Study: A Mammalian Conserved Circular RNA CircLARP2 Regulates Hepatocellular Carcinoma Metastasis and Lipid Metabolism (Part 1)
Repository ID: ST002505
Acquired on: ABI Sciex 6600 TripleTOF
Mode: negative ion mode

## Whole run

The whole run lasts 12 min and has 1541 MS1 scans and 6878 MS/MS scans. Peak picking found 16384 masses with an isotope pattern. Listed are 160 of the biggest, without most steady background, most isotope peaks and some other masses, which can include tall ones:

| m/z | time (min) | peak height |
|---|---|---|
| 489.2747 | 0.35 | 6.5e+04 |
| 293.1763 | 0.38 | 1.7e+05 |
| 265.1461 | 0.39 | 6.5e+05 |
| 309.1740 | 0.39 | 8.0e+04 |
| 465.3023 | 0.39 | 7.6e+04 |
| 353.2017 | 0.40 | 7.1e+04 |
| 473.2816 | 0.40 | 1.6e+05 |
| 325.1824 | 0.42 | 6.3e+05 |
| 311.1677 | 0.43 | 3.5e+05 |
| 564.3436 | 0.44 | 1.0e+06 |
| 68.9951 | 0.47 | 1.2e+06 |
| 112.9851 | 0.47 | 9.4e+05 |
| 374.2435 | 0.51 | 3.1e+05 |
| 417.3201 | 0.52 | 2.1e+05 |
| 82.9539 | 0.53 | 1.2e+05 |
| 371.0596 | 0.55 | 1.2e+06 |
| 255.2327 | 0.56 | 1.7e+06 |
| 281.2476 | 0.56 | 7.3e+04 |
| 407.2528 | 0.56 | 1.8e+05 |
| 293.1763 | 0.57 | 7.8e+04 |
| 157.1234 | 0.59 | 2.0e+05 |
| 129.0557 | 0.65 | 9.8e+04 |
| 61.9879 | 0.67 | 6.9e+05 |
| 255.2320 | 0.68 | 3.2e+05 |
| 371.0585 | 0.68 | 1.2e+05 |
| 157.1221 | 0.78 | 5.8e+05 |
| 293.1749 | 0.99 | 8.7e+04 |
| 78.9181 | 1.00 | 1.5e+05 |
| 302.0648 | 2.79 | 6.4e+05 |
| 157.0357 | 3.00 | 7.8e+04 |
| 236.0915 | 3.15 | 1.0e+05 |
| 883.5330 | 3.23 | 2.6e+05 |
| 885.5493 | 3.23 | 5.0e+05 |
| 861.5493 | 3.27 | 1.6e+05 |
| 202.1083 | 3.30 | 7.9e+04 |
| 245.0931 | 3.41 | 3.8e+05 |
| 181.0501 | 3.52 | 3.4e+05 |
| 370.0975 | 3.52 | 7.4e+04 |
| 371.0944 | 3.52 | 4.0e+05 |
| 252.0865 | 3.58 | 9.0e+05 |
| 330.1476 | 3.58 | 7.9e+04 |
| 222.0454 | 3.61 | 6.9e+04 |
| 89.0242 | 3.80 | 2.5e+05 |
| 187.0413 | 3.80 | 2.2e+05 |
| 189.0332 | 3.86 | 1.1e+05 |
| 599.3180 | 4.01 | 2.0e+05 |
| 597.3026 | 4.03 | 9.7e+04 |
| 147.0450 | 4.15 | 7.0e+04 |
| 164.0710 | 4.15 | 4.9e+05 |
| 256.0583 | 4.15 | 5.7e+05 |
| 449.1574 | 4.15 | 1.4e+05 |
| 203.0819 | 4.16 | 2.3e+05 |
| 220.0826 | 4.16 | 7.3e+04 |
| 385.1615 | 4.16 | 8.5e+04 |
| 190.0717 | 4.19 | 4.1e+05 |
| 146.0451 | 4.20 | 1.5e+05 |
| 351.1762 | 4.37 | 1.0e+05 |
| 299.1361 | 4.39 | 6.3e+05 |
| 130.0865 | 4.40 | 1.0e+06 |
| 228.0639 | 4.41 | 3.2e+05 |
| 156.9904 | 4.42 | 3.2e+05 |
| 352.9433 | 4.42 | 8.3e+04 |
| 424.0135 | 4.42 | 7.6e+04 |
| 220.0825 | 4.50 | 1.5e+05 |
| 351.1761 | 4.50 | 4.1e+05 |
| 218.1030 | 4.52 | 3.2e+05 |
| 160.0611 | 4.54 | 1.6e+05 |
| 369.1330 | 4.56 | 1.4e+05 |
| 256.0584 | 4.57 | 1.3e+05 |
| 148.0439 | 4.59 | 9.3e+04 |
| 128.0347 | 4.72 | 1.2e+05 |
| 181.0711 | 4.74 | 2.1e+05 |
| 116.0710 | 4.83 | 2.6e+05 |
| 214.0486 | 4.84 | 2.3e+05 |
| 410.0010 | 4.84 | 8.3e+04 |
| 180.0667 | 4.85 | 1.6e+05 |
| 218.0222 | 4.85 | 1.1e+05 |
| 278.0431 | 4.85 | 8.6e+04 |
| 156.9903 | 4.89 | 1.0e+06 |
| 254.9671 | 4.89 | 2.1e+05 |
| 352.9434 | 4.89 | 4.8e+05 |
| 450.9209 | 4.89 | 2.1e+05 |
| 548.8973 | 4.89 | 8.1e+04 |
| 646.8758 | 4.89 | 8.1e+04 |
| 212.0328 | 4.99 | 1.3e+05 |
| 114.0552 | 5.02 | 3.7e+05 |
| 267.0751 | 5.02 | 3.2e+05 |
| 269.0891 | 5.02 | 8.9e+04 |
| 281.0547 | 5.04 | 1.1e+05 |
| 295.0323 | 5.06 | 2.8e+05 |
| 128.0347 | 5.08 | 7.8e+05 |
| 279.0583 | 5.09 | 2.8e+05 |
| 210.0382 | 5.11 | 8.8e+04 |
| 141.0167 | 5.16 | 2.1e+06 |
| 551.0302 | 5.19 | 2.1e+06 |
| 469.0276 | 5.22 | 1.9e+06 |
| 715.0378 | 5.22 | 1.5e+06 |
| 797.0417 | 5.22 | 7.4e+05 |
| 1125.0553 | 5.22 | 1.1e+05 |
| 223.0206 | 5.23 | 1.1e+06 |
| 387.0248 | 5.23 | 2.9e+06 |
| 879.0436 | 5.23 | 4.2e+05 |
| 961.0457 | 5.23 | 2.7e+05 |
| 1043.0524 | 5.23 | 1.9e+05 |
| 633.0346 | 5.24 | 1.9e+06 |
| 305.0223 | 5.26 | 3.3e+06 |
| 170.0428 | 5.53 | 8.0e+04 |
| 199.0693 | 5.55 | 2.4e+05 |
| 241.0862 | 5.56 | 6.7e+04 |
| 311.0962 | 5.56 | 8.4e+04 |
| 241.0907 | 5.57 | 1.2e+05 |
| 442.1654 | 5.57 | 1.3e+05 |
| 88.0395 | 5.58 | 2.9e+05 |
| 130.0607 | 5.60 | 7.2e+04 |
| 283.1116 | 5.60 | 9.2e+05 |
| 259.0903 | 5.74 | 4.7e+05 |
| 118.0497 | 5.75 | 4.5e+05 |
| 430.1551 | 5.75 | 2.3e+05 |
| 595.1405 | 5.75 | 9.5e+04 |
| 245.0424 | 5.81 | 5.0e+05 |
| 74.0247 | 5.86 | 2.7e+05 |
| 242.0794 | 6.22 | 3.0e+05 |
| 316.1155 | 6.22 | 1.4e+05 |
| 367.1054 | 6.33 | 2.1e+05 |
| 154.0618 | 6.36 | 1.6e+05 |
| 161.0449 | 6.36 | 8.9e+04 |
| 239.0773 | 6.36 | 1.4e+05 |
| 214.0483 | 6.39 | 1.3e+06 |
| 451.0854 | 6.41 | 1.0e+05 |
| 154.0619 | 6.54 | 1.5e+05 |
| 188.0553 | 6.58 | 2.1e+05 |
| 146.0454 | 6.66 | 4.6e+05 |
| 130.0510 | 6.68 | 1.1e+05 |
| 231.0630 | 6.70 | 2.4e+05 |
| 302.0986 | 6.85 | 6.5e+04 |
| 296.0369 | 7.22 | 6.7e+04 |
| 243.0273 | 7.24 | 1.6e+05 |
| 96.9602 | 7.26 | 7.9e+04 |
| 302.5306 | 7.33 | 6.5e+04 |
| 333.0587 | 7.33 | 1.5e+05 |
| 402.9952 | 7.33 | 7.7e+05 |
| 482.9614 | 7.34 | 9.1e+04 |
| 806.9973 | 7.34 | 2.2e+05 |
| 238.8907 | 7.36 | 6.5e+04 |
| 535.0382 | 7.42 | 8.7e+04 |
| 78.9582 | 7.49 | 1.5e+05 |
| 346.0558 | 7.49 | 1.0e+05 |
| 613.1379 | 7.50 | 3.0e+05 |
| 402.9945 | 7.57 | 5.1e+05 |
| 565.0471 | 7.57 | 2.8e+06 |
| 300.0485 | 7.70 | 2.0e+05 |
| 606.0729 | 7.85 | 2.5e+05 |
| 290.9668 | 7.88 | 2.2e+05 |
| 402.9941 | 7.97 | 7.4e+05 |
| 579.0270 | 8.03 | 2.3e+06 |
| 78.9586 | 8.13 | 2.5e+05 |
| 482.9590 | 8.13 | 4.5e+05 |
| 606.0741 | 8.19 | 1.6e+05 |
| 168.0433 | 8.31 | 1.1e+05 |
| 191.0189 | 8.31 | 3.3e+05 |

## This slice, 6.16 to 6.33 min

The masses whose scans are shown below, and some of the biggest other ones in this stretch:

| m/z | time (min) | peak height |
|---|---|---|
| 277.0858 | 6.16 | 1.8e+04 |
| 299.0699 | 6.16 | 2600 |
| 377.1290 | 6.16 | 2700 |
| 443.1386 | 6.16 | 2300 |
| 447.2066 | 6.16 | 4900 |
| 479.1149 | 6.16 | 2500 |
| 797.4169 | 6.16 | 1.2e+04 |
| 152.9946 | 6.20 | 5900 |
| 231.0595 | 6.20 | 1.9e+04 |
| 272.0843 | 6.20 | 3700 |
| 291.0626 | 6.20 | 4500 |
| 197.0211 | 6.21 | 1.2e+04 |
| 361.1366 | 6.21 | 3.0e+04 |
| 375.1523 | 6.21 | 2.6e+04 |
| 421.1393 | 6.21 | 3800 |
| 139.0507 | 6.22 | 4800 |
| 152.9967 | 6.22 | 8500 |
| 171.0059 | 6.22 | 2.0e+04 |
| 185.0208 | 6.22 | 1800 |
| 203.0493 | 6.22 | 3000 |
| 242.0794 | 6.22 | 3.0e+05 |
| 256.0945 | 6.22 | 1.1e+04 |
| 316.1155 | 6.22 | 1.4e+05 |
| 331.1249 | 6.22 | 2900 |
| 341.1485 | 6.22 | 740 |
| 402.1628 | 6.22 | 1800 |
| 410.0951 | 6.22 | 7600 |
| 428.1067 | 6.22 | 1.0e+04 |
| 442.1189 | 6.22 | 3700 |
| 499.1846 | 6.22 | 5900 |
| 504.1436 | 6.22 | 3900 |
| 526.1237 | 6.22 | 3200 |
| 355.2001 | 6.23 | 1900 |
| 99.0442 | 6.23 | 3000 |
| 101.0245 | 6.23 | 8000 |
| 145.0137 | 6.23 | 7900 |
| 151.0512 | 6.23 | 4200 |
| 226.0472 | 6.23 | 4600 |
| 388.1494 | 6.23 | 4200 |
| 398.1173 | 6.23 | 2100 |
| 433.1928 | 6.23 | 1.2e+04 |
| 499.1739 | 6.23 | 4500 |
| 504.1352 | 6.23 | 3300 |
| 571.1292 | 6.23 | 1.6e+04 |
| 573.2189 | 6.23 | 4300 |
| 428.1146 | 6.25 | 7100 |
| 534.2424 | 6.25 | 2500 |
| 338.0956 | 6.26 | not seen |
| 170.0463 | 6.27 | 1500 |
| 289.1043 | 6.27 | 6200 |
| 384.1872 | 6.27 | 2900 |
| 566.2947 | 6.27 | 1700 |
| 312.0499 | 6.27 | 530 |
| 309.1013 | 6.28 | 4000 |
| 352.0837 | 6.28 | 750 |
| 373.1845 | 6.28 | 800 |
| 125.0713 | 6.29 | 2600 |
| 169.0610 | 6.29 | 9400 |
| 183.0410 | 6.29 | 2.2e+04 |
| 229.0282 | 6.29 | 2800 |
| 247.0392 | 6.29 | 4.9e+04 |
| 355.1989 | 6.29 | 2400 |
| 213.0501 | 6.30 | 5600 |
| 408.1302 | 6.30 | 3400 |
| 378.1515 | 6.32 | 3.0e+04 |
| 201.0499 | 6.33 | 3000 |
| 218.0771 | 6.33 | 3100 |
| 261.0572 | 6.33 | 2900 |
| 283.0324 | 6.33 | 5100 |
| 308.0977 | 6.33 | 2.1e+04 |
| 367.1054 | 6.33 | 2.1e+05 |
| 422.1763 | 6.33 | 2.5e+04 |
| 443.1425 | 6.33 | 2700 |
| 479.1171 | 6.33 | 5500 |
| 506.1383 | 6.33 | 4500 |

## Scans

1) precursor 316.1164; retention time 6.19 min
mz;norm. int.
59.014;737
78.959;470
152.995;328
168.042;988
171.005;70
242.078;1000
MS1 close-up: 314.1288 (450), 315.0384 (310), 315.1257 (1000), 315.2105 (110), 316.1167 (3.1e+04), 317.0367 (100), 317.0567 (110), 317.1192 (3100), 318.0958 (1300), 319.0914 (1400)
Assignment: Glycero-3-phosphocholine, C[N+](C)(C)CCOP(=O)([O-])OCC(O)CO; C8H20NO6P, [M+CH3COO]-. No standard was run. Likely class: Glycerophospholipids.
Ranked candidates for C8H20NO6P [M+CH3COO]-: Glycero-3-phosphocholine, C[N+](C)(C)CCOP(=O)([O-])OCC(O)CO 0.99; not listed 0.01
Peak assignments: 59.014 = C2H3O2-; 78.959 = O3P- metaphosphate; 152.995 = C3H6O5P- glycerophosphate minus water; 168.042 = C4H11NO4P-; 171.005 = C3H8O6P-; 242.078 = C7H17NO6P- from *[N+](C)(C)CCOP(=O)([O-])OCC(O)CO

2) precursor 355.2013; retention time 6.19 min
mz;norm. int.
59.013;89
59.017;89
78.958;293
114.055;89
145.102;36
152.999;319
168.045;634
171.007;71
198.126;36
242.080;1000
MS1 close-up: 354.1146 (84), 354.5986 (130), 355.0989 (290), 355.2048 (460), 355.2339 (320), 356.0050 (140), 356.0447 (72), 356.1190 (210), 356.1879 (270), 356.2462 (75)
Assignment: Best ion formula, uncertain: C16H27N4O5-. This scan alone may not settle the call. The spectrum may be mixed.
Peak assignments: 114.055 = C5H8NO2-; 168.045 = C11H6NO-; 242.080 = C9H12N3O5-

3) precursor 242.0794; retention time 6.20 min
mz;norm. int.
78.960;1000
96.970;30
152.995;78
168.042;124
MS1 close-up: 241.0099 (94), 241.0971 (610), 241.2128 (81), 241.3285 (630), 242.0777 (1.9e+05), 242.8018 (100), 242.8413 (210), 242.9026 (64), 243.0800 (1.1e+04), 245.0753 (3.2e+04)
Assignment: Ion formula C7H17NO6P-; adduct and structure open.
Peak assignments: 78.960 = O3P-; 152.995 = C3H6O5P-; 168.042 = C4H11NO4P-

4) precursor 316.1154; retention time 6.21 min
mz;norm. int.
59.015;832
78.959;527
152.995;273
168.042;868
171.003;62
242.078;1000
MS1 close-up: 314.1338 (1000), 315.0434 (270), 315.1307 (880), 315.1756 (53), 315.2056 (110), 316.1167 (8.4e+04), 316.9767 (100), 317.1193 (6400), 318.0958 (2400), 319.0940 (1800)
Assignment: Glycero-3-phosphocholine, C[N+](C)(C)CCOP(=O)([O-])OCC(O)CO; C8H20NO6P, [M+CH3COO]-. No standard was run. Likely class: Glycerophospholipids.
Ranked candidates for C8H20NO6P [M+CH3COO]-: Glycero-3-phosphocholine, C[N+](C)(C)CCOP(=O)([O-])OCC(O)CO 0.99; not listed 0.01
Peak assignments: 59.015 = C2H3O2-; 78.959 = O3P- metaphosphate; 152.995 = C3H6O5P- glycerophosphate minus water; 168.042 = C4H11NO4P-; 242.078 = C7H17NO6P- from *[N+](C)(C)CCOP(=O)([O-])OCC(O)CO

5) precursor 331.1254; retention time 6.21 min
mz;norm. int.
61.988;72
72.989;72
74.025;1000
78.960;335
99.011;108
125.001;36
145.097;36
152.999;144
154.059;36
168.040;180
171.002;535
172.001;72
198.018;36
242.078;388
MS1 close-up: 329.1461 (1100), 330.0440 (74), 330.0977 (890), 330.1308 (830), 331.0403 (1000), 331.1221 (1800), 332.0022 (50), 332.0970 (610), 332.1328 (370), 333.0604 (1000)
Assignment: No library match. Formula: undetermined. Fragments with one fitting formula: 168.040 C6H6N3O3-, 74.025 C2H4NO2-. Commonly read as 74.025 (glycinate), though other structures fit.

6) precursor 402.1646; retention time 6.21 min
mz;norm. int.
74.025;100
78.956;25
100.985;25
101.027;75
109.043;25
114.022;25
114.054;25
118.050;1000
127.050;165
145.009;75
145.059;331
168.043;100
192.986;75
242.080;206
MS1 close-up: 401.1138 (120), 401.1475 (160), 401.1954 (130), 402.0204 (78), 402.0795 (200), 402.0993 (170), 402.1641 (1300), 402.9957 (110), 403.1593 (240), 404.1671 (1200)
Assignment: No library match. Formula: undetermined. Fragments with one fitting formula: 118.050 C4H8NO3-, 74.025 C2H4NO2-.

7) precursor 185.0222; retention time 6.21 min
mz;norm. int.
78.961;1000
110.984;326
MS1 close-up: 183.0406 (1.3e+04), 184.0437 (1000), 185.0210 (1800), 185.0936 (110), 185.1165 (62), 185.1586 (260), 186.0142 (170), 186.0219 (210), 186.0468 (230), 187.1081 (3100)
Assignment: Reads as inorganic or metal-containing ion.

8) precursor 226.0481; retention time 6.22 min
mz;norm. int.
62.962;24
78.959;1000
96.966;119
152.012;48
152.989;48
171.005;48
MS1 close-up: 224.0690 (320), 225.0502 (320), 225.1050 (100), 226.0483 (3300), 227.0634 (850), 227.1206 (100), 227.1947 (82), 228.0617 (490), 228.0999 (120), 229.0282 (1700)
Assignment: C6H13NO6P-; most likely C6H14NO6P as [M-H]-. No structure assigned. Likely class: Glycerophospholipids.
Peak assignments: 78.959 = O3P-; 152.012 = C3H7NO4P-; 171.005 = C3H8O6P-

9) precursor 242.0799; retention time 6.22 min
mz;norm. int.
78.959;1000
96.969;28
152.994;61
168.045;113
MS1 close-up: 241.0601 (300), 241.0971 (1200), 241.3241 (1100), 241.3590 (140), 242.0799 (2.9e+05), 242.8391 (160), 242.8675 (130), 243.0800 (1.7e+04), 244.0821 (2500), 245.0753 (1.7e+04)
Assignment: Ion formula C7H17NO6P-; adduct and structure open.
Peak assignments: 78.959 = O3P-

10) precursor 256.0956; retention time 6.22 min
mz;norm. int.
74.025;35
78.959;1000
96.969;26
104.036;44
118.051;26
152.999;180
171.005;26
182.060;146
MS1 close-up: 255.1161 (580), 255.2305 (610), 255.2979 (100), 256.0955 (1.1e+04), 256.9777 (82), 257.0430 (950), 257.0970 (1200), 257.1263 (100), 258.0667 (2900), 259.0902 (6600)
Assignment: Appears at about the same time as scan 1, and the two masses fit one molecule, C8H20NO6P, as [M+CH3COO]- there and [M-H]- here. That would make the ion C8H19NO6P-.
Peak assignments: 78.959 = O3P-; 104.036 = C3H6NO3-; 182.060 = C5H13NO4P-

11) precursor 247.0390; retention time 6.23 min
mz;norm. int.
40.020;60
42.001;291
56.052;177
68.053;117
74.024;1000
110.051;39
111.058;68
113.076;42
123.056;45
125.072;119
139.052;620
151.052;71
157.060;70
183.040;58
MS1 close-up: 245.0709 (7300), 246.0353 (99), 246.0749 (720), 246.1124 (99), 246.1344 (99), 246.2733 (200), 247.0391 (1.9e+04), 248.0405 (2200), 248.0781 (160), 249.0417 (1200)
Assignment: C8H11N2O5S-; most likely C8H12N2O5S as [M-H]-. No structure assigned. Likely class: Carboxylic acids and derivatives.
Peak assignments: 40.020 = C2H2N-; 56.052 = C3H6N-; 74.024 = C2H4NO2-; 111.058 = C5H7N2O-; 123.056 = C6H7N2O-; 125.072 = C6H9N2O-; 139.052 = C6H7N2O2-; 151.052 = C7H7N2O2-; 183.040 = C7H7N2O4-

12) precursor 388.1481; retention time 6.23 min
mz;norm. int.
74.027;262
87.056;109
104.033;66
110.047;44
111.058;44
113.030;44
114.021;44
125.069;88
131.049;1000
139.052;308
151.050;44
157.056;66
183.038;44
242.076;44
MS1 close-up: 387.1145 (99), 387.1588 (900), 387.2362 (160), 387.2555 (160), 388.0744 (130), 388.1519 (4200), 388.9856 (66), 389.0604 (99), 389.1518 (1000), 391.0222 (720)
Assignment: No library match. Tentative formulas, best first: C14H22N5O8- 0.13. Fragments with one fitting formula: 87.056 C3H7N2O-.

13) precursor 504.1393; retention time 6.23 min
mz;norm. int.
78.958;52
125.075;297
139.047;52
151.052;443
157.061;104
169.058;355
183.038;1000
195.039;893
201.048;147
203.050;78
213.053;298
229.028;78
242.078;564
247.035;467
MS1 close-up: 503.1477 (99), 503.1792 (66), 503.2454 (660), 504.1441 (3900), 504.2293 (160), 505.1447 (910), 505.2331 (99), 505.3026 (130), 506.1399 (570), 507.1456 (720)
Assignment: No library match. Tentative formulas, best first: C19H27N3O11P- 0.30.

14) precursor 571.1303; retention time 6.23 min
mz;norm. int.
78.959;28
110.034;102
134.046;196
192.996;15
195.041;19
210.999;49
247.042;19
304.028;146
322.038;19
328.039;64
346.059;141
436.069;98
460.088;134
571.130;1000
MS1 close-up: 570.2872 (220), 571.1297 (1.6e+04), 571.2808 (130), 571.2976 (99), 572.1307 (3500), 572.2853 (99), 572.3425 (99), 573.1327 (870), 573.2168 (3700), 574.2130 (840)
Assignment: C19H24N8O11P-; most likely C19H25N8O11P as [M-H]-. No structure assigned.
Ranked candidates for C19H25N8O11P [M-H]-: CpA, Nc1ccn(C2OC(CO)C(OP(=O)(O)OCC3OC(n4cnc5c(N)ncnc54)C(O)C3O)C2O)c(=O)n1 0.07; Nc1ccn(C2OC(COP(=O)(O)OC3C(CO)OC(n4cnc5c(N)ncnc54)C3O)C(O)C2O)c(=O)n1 0.05; Nc1ccn(C2OC(CO)C(O)C2OP(=O)(O)OCC2OC(n3cnc4c(N)ncnc43)C(O)C2O)c(=O)n1 0.03; not listed 0.85
Peak assignments: 78.959 = O3P-; 436.069 = C16H15N5O8P-; 571.130 = C19H24N8O11P- (precursor)

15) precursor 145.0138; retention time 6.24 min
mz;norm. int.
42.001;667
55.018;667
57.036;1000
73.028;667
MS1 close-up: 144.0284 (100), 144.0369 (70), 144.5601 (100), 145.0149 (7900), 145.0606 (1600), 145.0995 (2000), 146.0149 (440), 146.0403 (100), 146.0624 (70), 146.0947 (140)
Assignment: C5H5O5-; most likely C5H6O5 as [M-H]-. No structure assigned.
Ranked candidates for C5H6O5 [M-H]-: Alpha-ketoglutaric acid, O=C(O)CCC(=O)C(=O)O 0.48; 2-methyl-3-oxosuccinic acid, CC(C(=O)O)C(=O)C(=O)O 0.08; not listed 0.44
Peak assignments: 55.018 = C3H3O-; 57.036 = C3H5O-

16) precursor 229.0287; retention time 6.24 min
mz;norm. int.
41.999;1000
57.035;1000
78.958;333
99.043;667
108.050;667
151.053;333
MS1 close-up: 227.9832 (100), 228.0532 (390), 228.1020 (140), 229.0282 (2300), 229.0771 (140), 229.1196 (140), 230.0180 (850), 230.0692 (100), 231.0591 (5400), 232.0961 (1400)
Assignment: Ion formula C8H9N2O4S-; adduct and structure open. Another ion of the same compound would help confirm this.
Peak assignments: 41.999 = CNO-; 57.035 = C3H5O-

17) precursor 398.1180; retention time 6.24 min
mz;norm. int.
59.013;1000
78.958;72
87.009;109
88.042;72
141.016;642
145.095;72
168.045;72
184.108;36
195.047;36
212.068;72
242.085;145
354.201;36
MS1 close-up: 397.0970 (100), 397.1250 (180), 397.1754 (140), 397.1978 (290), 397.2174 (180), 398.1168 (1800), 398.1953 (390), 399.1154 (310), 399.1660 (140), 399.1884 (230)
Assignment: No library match. Formula: undetermined. Fragments with one fitting formula: 87.009 C3H3O3-, 59.013 C2H3O2-.

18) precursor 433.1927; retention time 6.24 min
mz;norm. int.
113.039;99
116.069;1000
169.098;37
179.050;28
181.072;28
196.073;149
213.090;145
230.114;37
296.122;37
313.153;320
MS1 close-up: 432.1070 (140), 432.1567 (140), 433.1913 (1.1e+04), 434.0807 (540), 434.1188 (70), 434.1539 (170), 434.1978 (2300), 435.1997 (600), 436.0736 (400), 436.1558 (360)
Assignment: C17H29N4O9-; most likely C17H30N4O9 as [M-H]-. No structure assigned.
Peak assignments: 113.039 = C9H5-; 196.073 = C8H10N3O3-

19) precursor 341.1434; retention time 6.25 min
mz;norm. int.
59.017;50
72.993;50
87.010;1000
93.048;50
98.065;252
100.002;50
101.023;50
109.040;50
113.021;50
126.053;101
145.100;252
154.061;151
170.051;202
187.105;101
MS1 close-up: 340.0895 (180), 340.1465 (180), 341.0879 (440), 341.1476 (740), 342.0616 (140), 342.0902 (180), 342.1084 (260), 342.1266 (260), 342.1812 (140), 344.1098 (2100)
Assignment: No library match. Formula: undetermined. Fragments with one fitting formula: 87.010 C3H3O3-, 72.993 C2HO3-.

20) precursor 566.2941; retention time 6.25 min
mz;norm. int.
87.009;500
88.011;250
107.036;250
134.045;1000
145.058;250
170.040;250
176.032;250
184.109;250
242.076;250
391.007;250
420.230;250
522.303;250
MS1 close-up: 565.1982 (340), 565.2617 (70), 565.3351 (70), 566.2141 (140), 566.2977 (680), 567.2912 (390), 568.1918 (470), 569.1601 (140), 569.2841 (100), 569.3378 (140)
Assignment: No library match. Formula: undetermined. Losses from the precursor: CO2 to 522.303. Fragments with one fitting formula: 87.009 C3H3O3-.

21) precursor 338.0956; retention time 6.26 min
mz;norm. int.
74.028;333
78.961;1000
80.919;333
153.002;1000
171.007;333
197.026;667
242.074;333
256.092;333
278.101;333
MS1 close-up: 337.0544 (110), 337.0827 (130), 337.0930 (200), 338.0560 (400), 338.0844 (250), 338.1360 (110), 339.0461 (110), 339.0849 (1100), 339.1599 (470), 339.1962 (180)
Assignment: Best ion formula, uncertain: C10H22NNaO8P-. Another ion of the same compound would help confirm this.

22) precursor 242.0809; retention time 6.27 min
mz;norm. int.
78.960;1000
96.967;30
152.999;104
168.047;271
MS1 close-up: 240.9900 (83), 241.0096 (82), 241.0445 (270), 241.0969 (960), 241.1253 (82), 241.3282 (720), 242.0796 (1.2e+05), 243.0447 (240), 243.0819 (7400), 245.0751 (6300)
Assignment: Ion formula C7H17NO6P-; adduct and structure open. Likely class: Organic phosphoric acids and derivatives.
Peak assignments: 78.960 = O3P-

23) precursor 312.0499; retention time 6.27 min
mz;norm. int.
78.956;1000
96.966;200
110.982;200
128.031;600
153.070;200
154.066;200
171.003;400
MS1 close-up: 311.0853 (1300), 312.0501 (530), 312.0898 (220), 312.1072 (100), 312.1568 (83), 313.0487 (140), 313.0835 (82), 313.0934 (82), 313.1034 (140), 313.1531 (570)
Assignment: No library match. Tentative formulas, best first: C12H14N3O3S2- 0.17.

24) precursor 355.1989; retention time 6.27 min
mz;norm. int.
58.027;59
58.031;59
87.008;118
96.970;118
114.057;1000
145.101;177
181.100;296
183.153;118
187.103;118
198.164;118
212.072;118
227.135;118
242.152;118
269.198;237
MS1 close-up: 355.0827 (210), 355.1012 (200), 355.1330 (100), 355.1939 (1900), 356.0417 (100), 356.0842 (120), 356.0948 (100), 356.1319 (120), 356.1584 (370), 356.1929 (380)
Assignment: Best ion formula, uncertain: C16H27N4O5-.
Peak assignments: 58.031 = C2H4NO-; 114.057 = C5H8NO2-; 145.101 = C11H13-; 181.100 = C9H13N2O2-; 212.072 = C13H10NO2-; 227.135 = C6H19N4O5-; 242.152 = C11H20N3O3-; 269.198 = C13H25N4O2-

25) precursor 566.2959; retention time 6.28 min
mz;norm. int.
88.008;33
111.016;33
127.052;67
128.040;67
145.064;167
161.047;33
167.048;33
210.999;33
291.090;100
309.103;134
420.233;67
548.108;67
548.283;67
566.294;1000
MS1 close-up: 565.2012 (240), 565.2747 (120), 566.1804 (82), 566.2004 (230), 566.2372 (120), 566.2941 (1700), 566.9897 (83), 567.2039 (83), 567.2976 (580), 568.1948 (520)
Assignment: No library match. Formula: undetermined. Losses from the precursor: H2O to 548.283.

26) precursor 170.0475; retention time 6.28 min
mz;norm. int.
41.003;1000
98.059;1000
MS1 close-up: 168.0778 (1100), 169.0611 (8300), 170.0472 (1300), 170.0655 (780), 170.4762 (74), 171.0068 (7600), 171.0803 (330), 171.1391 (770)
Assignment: Best ion formula, uncertain: C7H8NO4-. Possibly formed in the source.
Peak assignments: 41.003 = C2HO-

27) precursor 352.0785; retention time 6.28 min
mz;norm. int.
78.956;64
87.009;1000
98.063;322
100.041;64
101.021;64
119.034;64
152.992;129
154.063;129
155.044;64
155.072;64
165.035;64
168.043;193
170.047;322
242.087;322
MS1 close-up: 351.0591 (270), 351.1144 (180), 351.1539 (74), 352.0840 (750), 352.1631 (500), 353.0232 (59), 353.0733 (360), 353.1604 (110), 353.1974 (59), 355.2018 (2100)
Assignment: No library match. Formula: undetermined. Fragments with one fitting formula: 100.041 C4H6NO2-, 87.009 C3H3O3-.

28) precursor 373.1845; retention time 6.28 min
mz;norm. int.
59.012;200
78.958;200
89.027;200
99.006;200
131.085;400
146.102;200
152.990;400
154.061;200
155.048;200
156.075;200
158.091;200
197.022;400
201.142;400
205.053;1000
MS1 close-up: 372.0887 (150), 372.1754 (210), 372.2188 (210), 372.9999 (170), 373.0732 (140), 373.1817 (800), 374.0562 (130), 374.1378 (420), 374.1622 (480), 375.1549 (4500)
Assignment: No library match. Formula: undetermined. Fragments with one fitting formula: 59.012 C2H3O2-. The spectrum may be mixed.

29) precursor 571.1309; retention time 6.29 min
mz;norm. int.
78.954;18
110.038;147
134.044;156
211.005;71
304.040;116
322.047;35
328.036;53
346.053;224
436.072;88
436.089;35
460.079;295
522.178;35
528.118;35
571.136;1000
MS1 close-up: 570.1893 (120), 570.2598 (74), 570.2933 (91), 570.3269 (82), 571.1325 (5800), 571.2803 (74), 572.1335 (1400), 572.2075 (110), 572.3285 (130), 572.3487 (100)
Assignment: [M-H]- of C19H25N8O11P; probably CpA, Nc1ccn(C2OC(CO)C(OP(=O)(O)OCC3OC(n4cnc5c(N)ncnc54)C(O)C3O)C2O)c(=O)n1 or a near isomer.
Ranked candidates for C19H25N8O11P [M-H]-: CpA, Nc1ccn(C2OC(CO)C(OP(=O)(O)OCC3OC(n4cnc5c(N)ncnc54)C(O)C3O)C2O)c(=O)n1 0.22; Nc1ccn(C2OC(COP(=O)(O)OC3C(CO)OC(n4cnc5c(N)ncnc54)C3O)C(O)C2O)c(=O)n1 0.17; Nc1ccn(C2OC(COP(=O)(O)OC3C(O)C(CO)OC3n3cnc4c(N)ncnc43)C(O)C2O)c(=O)n1 0.12; Nc1ccn(C2OC(CO)C(O)C2OP(=O)(O)OCC2OC(n3cnc4c(N)ncnc43)C(O)C2O)c(=O)n1 0.04; Nc1ccn(C2OC(COP(=O)(O)OC3C(O)C(CO)OC3n3cnc4ncnc(N)c43)C(O)C2O)c(=O)n1 0.04; not listed 0.41

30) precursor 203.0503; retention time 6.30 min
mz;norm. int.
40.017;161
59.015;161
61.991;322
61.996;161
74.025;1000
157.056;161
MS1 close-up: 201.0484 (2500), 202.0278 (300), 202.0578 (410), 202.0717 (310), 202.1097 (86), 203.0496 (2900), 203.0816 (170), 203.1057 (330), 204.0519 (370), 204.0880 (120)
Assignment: Ion formula C7H11N2O3S-; adduct and structure open. This scan alone may not settle the call.
Peak assignments: 59.015 = C2H3O2-; 74.025 = C2H4NO2-

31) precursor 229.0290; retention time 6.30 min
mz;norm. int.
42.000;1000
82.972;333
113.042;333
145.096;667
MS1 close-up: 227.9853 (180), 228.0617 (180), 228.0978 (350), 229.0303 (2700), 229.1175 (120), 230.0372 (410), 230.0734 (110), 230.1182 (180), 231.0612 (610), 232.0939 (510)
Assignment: Ion formula C8H9N2O4S-; adduct and structure open. Another ion of the same compound would help confirm this.
Peak assignments: 42.000 = CNO-; 113.042 = C6H9S-

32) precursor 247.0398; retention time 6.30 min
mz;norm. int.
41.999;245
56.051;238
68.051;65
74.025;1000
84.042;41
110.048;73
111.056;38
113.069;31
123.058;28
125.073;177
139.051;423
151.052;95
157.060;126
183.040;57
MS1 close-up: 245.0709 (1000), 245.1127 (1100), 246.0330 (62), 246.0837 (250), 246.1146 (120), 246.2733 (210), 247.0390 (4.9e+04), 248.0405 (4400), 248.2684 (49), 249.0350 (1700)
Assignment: C8H11N2O5S-; most likely C8H12N2O5S as [M-H]-. No structure assigned. Likely class: Carboxylic acids and derivatives.
Peak assignments: 41.999 = CNO-; 56.051 = C3H6N-; 68.051 = C4H6N-; 74.025 = C2H4NO2-; 125.073 = C6H9N2O-; 139.051 = C6H7N2O2-; 151.052 = C7H7N2O2-; 183.040 = C7H7N2O4-

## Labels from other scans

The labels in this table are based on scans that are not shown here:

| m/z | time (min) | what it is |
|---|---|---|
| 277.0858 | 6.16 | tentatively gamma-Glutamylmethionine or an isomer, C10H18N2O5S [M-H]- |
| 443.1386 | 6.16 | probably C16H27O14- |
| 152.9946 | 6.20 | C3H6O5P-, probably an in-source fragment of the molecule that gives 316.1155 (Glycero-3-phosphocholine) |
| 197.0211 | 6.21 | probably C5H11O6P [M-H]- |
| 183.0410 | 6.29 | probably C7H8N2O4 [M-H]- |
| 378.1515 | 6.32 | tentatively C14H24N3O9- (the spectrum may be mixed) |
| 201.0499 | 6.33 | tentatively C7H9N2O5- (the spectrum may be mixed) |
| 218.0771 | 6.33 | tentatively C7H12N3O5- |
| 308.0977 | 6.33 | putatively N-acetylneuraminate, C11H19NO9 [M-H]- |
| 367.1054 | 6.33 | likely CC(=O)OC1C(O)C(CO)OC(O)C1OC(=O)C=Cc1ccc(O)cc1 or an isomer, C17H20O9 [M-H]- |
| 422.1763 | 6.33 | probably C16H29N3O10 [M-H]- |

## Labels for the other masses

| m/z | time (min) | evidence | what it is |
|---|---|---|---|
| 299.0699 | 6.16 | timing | probably [M+Na-2H]- of the molecule that gives 277.0858 (tentatively gamma-Glutamylmethionine or an isomer) |
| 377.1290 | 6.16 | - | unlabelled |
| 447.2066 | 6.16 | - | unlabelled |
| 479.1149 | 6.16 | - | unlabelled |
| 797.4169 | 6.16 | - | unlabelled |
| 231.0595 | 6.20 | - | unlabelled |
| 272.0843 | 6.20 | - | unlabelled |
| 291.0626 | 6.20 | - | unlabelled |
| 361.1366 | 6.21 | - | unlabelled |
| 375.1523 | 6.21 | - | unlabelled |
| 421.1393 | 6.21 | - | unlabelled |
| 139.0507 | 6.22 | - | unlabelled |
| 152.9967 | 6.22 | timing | probably an in-source fragment of the molecule that gives 316.1155 (Glycero-3-phosphocholine) |
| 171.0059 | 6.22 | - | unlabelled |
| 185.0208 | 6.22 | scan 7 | probably an inorganic or metal-containing ion |
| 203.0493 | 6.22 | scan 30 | probably C7H11N2O3S- |
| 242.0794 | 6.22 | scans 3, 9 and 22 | C7H17NO6P- |
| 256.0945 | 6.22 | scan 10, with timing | probably [M-H]- of the molecule that gives 316.1155 (Glycero-3-phosphocholine) |
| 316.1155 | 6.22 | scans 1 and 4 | Glycero-3-phosphocholine, C8H20NO6P [M+CH3COO]- |
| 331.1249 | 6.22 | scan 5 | unlabelled |
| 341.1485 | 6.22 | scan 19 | unlabelled |
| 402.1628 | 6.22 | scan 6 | unlabelled |
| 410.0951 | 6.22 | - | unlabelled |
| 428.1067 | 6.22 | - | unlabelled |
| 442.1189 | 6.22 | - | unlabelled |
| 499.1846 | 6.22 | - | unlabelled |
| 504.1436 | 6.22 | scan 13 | unlabelled |
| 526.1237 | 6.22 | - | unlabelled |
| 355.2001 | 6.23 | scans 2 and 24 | tentatively C16H27N4O5- (the spectrum may be mixed) |
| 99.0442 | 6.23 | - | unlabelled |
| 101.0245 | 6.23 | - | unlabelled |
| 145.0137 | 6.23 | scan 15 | probably C5H6O5 [M-H]- |
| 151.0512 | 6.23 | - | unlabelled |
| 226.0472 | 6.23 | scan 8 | probably C6H14NO6P [M-H]- |
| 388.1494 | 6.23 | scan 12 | unlabelled |
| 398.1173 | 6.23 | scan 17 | unlabelled |
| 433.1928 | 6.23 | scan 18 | probably C17H30N4O9 [M-H]- |
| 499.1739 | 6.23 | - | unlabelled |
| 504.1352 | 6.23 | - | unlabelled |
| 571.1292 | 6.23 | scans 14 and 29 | likely CpA or an isomer, C19H25N8O11P [M-H]- |
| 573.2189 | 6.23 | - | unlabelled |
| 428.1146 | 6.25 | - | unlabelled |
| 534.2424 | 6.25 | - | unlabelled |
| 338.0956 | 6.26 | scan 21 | tentatively C10H22NNaO8P- (not in the survey scan, so doubtful) |
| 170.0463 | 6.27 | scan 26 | tentatively C7H8NO4- |
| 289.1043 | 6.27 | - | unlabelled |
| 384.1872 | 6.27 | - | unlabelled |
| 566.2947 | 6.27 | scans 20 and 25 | unlabelled |
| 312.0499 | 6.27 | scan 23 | unlabelled |
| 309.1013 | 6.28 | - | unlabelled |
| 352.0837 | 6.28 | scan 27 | unlabelled |
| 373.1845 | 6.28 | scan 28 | unlabelled |
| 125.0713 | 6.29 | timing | probably an in-source fragment of the molecule that gives 247.0392 (C8H12N2O5S) |
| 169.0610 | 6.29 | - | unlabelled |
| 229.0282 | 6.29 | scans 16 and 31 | probably C8H9N2O4S- |
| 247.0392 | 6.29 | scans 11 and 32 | probably C8H12N2O5S [M-H]- |
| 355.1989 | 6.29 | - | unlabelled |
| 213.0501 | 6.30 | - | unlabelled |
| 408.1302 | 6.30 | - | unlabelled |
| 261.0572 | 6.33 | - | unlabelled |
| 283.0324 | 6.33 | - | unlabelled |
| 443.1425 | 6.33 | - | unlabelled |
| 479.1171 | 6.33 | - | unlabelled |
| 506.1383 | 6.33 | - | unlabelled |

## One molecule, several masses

- At 6.16 min, 2 masses probably come from one molecule, tentatively gamma-Glutamylmethionine or an isomer (C10H18N2O5S): 277.0858 [M-H]- and 299.0699 [M+Na-2H]-.
- At 6.22 min, 4 masses probably come from one molecule, Glycero-3-phosphocholine (C8H20NO6P): 316.1155 [M+CH3COO]-, 256.0945 [M-H]-, 152.9946 fragment and 152.9967 fragment.
- At 6.29 min, 2 masses probably come from one molecule, C8H12N2O5S: 247.0392 [M-H]- and 125.0713 fragment.